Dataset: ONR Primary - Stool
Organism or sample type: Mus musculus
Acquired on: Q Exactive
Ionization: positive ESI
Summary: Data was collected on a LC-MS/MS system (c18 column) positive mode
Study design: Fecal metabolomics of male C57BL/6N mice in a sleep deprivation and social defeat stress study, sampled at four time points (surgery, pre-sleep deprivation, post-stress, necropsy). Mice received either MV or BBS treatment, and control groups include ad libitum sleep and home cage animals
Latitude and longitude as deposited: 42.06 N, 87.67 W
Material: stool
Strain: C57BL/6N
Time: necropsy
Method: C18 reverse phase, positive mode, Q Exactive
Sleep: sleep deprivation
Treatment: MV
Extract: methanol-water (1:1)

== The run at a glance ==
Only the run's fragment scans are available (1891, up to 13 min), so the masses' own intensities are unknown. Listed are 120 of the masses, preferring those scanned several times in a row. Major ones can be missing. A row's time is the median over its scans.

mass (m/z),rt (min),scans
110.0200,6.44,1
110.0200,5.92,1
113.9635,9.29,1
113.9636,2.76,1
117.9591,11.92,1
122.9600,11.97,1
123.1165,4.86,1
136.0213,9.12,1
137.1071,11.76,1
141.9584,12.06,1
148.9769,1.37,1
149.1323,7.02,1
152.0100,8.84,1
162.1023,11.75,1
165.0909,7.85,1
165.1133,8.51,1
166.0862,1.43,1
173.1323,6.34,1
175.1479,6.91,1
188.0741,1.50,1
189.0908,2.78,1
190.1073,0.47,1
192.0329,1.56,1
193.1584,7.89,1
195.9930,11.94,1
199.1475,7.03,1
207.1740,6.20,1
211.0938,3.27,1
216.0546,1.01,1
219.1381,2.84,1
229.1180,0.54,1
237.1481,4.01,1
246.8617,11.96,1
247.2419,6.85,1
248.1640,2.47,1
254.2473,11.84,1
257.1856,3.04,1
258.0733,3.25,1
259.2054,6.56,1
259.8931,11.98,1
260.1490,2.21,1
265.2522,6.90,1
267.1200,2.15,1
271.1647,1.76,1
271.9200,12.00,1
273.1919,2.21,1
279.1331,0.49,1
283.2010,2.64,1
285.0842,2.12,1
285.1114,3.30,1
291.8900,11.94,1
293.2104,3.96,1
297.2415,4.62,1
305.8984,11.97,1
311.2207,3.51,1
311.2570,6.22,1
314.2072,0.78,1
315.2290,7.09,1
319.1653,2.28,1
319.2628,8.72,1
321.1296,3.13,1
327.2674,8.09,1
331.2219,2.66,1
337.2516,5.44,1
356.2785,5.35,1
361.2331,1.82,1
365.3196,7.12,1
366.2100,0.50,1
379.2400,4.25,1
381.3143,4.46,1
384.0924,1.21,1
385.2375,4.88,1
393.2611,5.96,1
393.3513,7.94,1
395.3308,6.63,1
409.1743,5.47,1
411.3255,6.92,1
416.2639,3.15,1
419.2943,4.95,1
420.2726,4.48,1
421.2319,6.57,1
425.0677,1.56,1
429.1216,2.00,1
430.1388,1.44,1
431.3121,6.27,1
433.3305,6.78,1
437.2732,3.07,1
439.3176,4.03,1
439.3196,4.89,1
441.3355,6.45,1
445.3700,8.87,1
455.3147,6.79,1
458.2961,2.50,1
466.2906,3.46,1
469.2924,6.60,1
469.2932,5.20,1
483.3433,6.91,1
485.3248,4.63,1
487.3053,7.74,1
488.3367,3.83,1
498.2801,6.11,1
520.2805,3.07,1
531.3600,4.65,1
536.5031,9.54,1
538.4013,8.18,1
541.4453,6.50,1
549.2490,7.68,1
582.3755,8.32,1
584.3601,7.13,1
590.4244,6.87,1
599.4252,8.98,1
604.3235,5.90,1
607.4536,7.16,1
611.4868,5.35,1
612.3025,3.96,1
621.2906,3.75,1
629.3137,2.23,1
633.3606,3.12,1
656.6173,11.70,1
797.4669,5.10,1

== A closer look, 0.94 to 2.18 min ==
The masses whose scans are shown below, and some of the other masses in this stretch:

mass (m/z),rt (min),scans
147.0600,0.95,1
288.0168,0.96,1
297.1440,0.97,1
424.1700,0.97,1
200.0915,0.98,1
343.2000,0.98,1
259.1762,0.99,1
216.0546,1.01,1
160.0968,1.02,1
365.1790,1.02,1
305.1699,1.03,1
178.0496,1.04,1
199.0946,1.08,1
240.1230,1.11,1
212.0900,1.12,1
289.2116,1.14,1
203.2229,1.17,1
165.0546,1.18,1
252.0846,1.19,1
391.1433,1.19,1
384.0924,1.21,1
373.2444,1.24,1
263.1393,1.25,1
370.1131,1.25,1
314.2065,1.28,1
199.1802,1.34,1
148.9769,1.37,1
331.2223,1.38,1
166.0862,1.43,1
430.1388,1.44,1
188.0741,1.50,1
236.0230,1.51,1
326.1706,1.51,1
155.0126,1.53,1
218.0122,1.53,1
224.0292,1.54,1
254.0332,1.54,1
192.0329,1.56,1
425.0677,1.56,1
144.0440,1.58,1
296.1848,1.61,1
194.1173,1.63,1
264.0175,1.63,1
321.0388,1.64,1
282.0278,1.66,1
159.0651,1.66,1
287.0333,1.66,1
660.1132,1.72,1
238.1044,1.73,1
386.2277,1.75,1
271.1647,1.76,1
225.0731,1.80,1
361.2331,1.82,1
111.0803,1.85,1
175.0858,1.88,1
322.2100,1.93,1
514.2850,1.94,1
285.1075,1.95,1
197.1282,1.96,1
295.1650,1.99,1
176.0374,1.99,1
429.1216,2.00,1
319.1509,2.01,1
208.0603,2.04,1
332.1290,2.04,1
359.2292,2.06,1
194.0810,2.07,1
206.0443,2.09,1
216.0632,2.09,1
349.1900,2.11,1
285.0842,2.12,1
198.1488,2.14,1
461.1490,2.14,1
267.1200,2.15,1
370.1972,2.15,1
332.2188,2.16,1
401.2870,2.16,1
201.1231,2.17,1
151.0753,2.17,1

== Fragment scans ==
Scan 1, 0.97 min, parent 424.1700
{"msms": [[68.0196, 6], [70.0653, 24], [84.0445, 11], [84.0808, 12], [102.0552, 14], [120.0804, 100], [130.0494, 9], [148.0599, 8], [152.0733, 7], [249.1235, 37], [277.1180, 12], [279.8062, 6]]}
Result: [M+H]+ of C19H25N3O8; a weak lead is Phe-Glu-Glu, NC(Cc1ccccc1)C(=O)NC(CCC(=O)O)C(=O)NC(CCC(=O)O)C(=O)O or something close to it.
Peak assignments:
  277.1180: C14H17N2O4+
  249.1235: C13H17N2O3+
  148.0599: C5H10NO4+
  130.0494: C5H8NO3+
  120.0804: C8H10N+
  102.0552: C4H8NO2+
  84.0808: C5H10N+
  84.0445: C4H6NO+
  70.0653: C4H8N+
Candidates for C19H25N3O8 [M+H]+, with the chance of each:
  Phe-Glu-Glu, NC(Cc1ccccc1)C(=O)NC(CCC(=O)O)C(=O)NC(CCC(=O)O)C(=O)O, p=0.35
  not listed, p=0.65

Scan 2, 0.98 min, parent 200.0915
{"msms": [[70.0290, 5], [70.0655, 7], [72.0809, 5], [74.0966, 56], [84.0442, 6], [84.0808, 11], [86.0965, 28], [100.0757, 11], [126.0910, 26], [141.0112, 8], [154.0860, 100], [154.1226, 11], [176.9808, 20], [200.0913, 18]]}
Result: Composition C9H14NO4+; not identified further.
Peak assignments:
  200.0913: C9H14NO4+ precursor
  154.0860: C8H12NO2+
  126.0910: C7H12NO+
  100.0757: C5H10NO+
  86.0965: C5H12N+
  84.0808: C5H10N+
  84.0442: C4H6NO+
  72.0809: C4H10N+
  70.0655: C4H8N+
  70.0290: C3H4NO+
Candidates for C9H13NO4 [M+H]+, with the chance of each:
  1-(2-oxopropanoyl)piperidine-2-carboxylic acid, CC(=O)C(=O)N1CCCCC1C(=O)O, p=0.24
  1-(2-oxobutanoyl)pyrrolidine-2-carboxylic acid, CCC(=O)C(=O)N1CCCC1C(=O)O, p=0.06
  not listed, p=0.70

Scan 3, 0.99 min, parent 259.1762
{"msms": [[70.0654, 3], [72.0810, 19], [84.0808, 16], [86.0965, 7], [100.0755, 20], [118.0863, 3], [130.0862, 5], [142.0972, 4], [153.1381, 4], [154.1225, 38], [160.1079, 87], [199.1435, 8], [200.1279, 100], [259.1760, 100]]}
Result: Ion C11H23N4O3+, likely [M+H]+ of C11H22N4O3; structure open.
Peak assignments:
  259.1760: C11H23N4O3+ precursor
  200.1279: C10H18NO3+
  199.1435: C10H19N2O2+
  160.1079: C6H14N3O2+
  154.1225: C9H16NO+
  153.1381: C9H17N2+
  130.0862: C6H12NO2+
  100.0755: C5H10NO+
  86.0965: C5H12N+
  84.0808: C5H10N+
  72.0810: C4H10N+
Candidates for C11H22N4O3 [M+H]+, with the chance of each:
  CC(C)C(NC(=O)CCCCNC(=N)N)C(=O)O (in silico), p=0.19
  not listed, p=0.81

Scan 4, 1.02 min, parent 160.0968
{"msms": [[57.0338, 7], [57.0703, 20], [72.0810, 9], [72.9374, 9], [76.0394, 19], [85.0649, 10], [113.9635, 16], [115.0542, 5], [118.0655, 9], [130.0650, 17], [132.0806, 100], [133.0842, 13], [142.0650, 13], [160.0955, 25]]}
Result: Ion formula probably C7H14NO3+.

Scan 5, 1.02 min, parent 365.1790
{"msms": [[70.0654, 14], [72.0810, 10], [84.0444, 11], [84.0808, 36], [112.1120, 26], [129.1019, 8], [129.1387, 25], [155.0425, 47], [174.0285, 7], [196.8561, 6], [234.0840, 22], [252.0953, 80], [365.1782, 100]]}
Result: Fragments with one fitting formula: 129.1387 C7H17N2+, 129.1019 C6H13N2O+, 112.1120 C7H14N+, 84.0808 C5H10N+, 84.0444 C4H6NO+, 72.0810 C4H10N+, 70.0654 C4H8N+.

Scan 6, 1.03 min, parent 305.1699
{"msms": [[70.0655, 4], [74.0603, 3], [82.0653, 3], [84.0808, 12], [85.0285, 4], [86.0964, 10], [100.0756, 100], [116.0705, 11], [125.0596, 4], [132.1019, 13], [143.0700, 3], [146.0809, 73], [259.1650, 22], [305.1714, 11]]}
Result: Ion C13H25N2O6+, likely [M+H]+ of C13H24N2O6; structure open.
Peak assignments:
  305.1714: C13H25N2O6+ precursor
  259.1650: C12H23N2O4+
  146.0809: C6H12NO3+
  132.1019: C6H14NO2+
  116.0705: C5H10NO2+
  100.0756: C5H10NO+
  86.0964: C5H12N+
  85.0285: C4H5O2+
  84.0808: C5H10N+
  70.0655: C4H8N+
Candidates for C13H24N2O6 [M+H]+, with the chance of each:
  CCC(C)C(NC(=O)C(NC(C)C(=O)O)C(C)O)C(=O)O (in silico), p=0.05
  CCC(C)C(NC(=O)C(C)NC(C(=O)O)C(C)O)C(=O)O (in silico), p=0.05
  not listed, p=0.90

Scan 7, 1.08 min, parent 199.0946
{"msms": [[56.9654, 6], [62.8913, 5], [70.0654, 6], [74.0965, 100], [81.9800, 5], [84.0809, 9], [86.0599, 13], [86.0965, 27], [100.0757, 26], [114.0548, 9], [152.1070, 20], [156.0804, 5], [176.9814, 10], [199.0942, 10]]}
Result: Fragments with one fitting formula: 70.0654 C4H8N+.

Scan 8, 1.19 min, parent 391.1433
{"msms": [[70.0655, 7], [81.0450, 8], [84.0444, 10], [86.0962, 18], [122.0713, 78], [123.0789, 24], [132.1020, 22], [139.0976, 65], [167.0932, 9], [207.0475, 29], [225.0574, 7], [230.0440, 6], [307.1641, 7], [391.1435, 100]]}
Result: Candidate ion formulas, none certain: C18H23N4O4S+ 0.41. Fragments with one fitting formula: 139.0976 C6H11N4+, 132.1020 C6H14NO2+, 122.0713 C6H8N3+, 86.0962 C5H12N+, 84.0444 C4H6NO+, 81.0450 C4H5N2+, 70.0655 C4H8N+.

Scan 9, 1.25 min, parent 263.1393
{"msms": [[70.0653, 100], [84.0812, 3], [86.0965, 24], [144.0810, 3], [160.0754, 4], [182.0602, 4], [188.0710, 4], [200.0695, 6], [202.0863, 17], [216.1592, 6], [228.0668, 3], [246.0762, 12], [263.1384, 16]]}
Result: Ion C14H19N2O3+, likely [M+H]+ of C14H18N2O3; structure open.
Peak assignments:
  263.1384: C14H19N2O3+ precursor
  202.0863: C12H12NO2+
  200.0695: C12H10NO2+
  182.0602: C12H8NO+
  86.0965: C5H12N+
  70.0653: C4H8N+

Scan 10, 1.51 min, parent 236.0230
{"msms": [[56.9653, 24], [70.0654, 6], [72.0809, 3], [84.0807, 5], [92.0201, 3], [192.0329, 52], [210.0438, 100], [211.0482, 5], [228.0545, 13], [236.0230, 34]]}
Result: Likely calcium adduct ion: CaC9H10NO4+.

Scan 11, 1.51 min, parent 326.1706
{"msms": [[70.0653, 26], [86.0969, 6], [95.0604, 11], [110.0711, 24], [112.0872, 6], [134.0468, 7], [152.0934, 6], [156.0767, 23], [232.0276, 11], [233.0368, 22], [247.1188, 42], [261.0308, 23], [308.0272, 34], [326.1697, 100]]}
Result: Ion formula probably C15H24N3O5+. This scan alone may not settle the call.

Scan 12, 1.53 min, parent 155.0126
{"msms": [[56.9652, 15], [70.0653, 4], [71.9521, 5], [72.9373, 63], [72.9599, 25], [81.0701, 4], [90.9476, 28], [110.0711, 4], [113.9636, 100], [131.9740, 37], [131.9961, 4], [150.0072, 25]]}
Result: Reads as inorganic or metal-containing ion.

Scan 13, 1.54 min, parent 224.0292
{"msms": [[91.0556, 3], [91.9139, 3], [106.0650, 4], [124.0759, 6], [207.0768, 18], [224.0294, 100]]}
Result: Unassigned.

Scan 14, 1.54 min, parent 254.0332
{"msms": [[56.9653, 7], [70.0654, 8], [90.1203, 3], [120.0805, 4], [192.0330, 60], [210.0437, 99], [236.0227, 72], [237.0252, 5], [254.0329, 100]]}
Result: Likely calcium adduct ion: CaC9H12NO5+.

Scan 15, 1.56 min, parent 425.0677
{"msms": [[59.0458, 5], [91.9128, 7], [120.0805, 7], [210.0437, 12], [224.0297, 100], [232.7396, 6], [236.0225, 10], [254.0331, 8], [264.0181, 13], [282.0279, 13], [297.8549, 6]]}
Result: Candidate ion formulas, none certain: C14H21N2O9S2+ 0.72. Top candidate: [M+H]+ of C14H20N2O9S2. Under C14H21N2O9S2+: fragment formulas: 282.0279 C8H12NO8S+, 264.0181 C8H10NO7S+, 254.0331 C7H12NO7S+, 236.0225 C7H10NO6S+, 210.0437 C6H12NO5S+, 120.0805 C8H10N+.

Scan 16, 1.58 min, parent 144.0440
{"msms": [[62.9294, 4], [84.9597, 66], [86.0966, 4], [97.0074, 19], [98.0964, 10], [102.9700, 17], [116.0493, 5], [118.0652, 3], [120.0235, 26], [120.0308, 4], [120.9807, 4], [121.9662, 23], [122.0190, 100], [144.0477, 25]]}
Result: Ion formula probably C9H6NO+. This scan alone may not settle the call. Much of the strong signal is not assigned to this ion.

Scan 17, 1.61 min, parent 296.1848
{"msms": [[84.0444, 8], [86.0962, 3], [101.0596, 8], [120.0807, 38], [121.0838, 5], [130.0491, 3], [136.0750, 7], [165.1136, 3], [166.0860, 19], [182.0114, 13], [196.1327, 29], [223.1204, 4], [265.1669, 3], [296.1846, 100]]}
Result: Ion formula probably C16H26NO4+. This scan alone may not settle the call.
Peak assignments:
  296.1846: C16H26NO4+ precursor
  196.1327: C11H18NO2+
  166.0860: C9H12NO2+
  136.0750: C8H10NO+
  130.0491: C5H8NO3+
  120.0807: C8H10N+
  101.0596: C5H9O2+
  86.0962: C5H12N+
  84.0444: C4H6NO+

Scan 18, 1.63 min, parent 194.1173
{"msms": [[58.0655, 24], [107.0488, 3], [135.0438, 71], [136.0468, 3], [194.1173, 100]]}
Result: [M]+ of C11H16NO2; a weak lead is (4-carboxyphenyl)methyl-trimethylazanium, C[N+](C)(C)Cc1ccc(C(=O)O)cc1 or something close to it.
Peak assignments:
  194.1173: C11H16NO2+ precursor
  135.0438: C8H7O2+
  58.0655: C3H8N+
Candidates for C11H16NO2 [M]+, with the chance of each:
  (4-carboxyphenyl)methyl-trimethylazanium, C[N+](C)(C)Cc1ccc(C(=O)O)cc1, p=0.50
  (3-carboxyphenyl)methyl-trimethylazanium, C[N+](C)(C)Cc1cccc(C(=O)O)c1, p=0.06
  not listed, p=0.44

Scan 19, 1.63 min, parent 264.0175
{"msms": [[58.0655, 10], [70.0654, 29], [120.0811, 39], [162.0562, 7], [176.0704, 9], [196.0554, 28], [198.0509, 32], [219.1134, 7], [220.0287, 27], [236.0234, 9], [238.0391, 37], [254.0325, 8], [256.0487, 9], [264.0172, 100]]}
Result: Losses from the precursor: CO to 236.0234, CO2 to 220.0287. Fragments with one fitting formula: 70.0654 C4H8N+, 58.0655 C3H8N+.

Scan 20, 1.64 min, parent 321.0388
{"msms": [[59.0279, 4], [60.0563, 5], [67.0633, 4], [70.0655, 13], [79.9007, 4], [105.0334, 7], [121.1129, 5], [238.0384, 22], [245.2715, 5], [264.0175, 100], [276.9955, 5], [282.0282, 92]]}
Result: Candidate ion formulas, none certain: C10H13N2O8S+ 0.09. Fragments with one fitting formula: 70.0655 C4H8N+.

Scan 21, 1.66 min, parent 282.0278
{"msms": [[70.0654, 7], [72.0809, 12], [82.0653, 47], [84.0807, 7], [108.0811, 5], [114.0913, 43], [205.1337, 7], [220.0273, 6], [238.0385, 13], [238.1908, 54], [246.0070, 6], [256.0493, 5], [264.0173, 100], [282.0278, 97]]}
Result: Losses from the precursor: H2O to 264.0173, CO2 to 238.0385. Fragments with one fitting formula: 114.0913 C6H12NO+, 84.0807 C5H10N+, 82.0653 C5H8N+, 72.0809 C4H10N+, 70.0654 C4H8N+.

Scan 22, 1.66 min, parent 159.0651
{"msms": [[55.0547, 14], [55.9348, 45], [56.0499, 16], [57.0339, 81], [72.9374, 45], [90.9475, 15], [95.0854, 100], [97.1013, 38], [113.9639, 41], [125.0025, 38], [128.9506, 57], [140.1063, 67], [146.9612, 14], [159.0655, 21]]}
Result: Ion C7H11O4+, likely [M+H]+ of C7H10O4; structure open.

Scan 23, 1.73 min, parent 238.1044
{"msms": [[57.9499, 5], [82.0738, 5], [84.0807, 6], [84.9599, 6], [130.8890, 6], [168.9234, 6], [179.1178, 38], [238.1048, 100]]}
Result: Ion formula probably C10H17NNaO4+. This ion alone may not settle the call.

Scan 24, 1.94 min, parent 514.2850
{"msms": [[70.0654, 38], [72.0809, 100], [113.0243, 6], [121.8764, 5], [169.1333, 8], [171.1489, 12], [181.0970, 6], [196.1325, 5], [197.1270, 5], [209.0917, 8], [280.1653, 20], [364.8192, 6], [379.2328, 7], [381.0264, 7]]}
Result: Ion C23H40N5O8+, likely [M+H]+ of C23H39N5O8; structure open. This scan alone may not settle the call.
Peak assignments:
  280.1653: C14H22N3O3+
  209.0917: C10H13N2O3+
  196.1325: C11H18NO2+
  181.0970: C9H13N2O2+
  171.1489: C9H19N2O+
  169.1333: C9H17N2O+
  72.0809: C4H10N+
  70.0654: C4H8N+

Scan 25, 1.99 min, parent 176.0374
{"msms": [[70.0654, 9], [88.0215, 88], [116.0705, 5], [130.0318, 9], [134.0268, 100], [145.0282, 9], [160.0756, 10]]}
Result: Likely CC(=O)N1CSCC1C(=O)O (C6H9NO3S, [M+H]+).
Peak assignments:
  134.0268: C4H8NO2S+
  130.0318: C5H8NOS+
  116.0705: C5H10NO2+
  88.0215: C3H6NS+
  70.0654: C4H8N+
Candidates for C6H9NO3S [M+H]+, with the chance of each:
  CC(=O)N1CSCC1C(=O)O, p=0.77
  not listed, p=0.23

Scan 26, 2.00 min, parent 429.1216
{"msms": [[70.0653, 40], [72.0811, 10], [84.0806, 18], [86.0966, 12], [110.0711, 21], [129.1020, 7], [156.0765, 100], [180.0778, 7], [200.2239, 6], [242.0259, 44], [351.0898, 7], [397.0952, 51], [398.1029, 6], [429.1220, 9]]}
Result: Candidate ion formulas, none certain: C20H21N4O5S+ 0.46. Losses from the precursor: CH4O to 397.0952. Fragments with one fitting formula: 156.0765 C6H10N3O2+, 129.1020 C6H13N2O+, 110.0711 C5H8N3+, 86.0966 C5H12N+, 84.0806 C5H10N+, 72.0811 C4H10N+, 70.0653 C4H8N+.

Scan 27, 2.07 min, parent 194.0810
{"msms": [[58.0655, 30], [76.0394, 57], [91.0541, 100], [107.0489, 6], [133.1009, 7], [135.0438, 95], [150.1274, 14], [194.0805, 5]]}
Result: Phenylacetylglycine, O=C(O)CNC(=O)Cc1ccccc1; C10H11NO3, [M+H]+. No standard was run. Class: Carboxylic acids and derivatives.
Peak assignments:
  194.0805: C10H12NO3+ precursor
  135.0438: C8H7O2+
  107.0489: C7H7O+
  91.0541: C7H7+ benzyl/tropylium
  76.0394: C2H6NO2+
  58.0655: C3H8N+
Candidates for C10H11NO3 [M+H]+, with the chance of each:
  Phenylacetylglycine, O=C(O)CNC(=O)Cc1ccccc1, p=0.90
  not listed, p=0.10

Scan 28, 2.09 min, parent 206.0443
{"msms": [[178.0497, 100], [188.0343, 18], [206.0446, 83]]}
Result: [M+H]+ of C10H7NO4; a weak lead is xanthurenic acid, O=C(O)c1cc(O)c2cccc(O)c2n1 or something close to it.
Peak assignments:
  206.0446: C10H8NO4+ precursor
  188.0343: C10H6NO3+
  178.0497: C9H8NO3+
Candidates for C10H7NO4 [M+H]+, with the chance of each:
  xanthurenic acid, O=C(O)c1cc(O)c2cccc(O)c2n1, p=0.38
  not listed, p=0.62

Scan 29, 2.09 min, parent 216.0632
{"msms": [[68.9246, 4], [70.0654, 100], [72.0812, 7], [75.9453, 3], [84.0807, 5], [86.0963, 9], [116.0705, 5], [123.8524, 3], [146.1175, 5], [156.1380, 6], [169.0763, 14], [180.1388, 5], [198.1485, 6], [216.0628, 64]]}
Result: Comes out with scan 27, and together they fit one molecule, C10H11NO3, as [M+H]+ there and [M+Na]+ here. The ion is then C10H11NNaO3+.
Peak assignments:
  216.0628: C10H11NNaO3+ precursor
  70.0654: C4H8N+

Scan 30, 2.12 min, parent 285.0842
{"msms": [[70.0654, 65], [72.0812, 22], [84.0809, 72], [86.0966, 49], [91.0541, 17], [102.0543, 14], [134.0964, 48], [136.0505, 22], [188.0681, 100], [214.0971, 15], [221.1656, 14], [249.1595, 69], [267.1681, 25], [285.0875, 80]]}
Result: Fragments with one fitting formula: 134.0964 C9H12N+, 102.0543 C4H8NO2+, 91.0541 C7H7+, 86.0966 C5H12N+, 84.0809 C5H10N+, 72.0812 C4H10N+, 70.0654 C4H8N+.

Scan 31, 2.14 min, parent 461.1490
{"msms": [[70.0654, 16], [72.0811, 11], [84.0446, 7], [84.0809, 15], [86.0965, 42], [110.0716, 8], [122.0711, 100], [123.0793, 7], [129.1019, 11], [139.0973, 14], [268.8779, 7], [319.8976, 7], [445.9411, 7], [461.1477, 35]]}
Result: Fragments with one fitting formula: 139.0973 C6H11N4+, 129.1019 C6H13N2O+, 122.0711 C6H8N3+, 86.0965 C5H12N+, 84.0809 C5H10N+, 84.0446 C4H6NO+, 72.0811 C4H10N+, 70.0654 C4H8N+.

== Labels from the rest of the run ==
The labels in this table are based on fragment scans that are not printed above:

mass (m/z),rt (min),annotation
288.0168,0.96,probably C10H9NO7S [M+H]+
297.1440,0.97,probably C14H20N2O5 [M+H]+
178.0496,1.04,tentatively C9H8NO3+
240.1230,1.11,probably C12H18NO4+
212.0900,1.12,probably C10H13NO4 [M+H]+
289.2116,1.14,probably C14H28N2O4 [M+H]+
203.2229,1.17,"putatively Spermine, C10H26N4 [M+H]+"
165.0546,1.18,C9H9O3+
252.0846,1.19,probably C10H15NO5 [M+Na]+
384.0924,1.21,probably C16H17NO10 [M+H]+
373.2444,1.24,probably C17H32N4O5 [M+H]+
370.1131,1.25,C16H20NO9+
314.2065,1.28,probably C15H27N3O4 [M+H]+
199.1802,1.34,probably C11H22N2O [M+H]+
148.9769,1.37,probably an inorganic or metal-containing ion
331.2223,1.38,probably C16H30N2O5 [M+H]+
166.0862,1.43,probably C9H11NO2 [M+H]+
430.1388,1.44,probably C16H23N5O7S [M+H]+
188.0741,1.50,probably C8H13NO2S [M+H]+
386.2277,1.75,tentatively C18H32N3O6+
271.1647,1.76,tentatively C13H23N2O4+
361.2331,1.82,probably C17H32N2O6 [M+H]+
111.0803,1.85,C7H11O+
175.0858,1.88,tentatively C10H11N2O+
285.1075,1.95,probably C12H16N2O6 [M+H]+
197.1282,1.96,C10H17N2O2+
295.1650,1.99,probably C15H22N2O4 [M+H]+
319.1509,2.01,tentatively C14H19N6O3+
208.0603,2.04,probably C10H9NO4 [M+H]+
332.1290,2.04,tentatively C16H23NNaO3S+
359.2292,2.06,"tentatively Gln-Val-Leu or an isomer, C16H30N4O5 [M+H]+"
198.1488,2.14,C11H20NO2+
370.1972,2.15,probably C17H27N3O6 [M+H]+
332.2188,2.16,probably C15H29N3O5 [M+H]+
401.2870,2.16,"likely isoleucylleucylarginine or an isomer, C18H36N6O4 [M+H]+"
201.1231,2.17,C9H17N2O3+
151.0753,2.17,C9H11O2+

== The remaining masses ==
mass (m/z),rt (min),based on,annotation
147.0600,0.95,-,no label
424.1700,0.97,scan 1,"tentatively Phe-Glu-Glu or an isomer, C19H25N3O8 [M+H]+"
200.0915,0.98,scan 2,C9H14NO4+
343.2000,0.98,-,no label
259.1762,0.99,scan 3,probably C11H22N4O3 [M+H]+
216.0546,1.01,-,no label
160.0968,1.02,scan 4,tentatively C7H14NO3+
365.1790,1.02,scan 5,no label
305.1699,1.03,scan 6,probably C13H24N2O6 [M+H]+
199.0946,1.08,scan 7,no label
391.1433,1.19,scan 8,no label
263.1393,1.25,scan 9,probably C14H18N2O3 [M+H]+
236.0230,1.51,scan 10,probably a calcium adduct ion
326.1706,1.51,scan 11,tentatively C15H24N3O5+
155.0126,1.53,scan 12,probably an inorganic or metal-containing ion
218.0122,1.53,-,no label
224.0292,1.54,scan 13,no label
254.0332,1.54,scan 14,probably a calcium adduct ion
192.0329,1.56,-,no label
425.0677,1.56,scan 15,no label
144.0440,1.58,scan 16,tentatively C9H6NO+ (the spectrum may be mixed)
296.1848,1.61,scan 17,tentatively C16H26NO4+
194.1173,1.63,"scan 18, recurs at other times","tentatively (4-carboxyphenyl)methyl-trimethylazanium or an isomer, C11H16NO2 [M]+, usually a lab contaminant (perhaps background, or a peak's tail)"
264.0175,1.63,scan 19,no label
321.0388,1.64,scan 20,no label
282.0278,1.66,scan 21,no label
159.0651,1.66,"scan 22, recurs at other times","probably C7H10O4 [M+H]+ (perhaps background, or a peak's tail)"
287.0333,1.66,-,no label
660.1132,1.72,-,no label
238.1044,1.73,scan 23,tentatively C10H17NNaO4+
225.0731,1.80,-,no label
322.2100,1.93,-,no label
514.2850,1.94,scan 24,probably C23H39N5O8 [M+H]+
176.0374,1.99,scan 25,"likely CC(=O)N1CSCC1C(=O)O, C6H9NO3S [M+H]+"
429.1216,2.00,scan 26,no label
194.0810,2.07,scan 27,"Phenylacetylglycine, C10H11NO3 [M+H]+"
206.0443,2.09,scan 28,"tentatively xanthurenic acid or an isomer, C10H7NO4 [M+H]+"
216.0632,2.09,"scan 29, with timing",probably [M+Na]+ of the molecule that gives 194.0810 (Phenylacetylglycine)
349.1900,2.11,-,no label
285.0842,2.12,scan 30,no label
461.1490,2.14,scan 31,no label
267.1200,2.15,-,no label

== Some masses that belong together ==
- At 2.07 min, 2 masses probably come from one molecule, Phenylacetylglycine (C10H11NO3): 194.0810 [M+H]+ and 216.0632 [M+Na]+.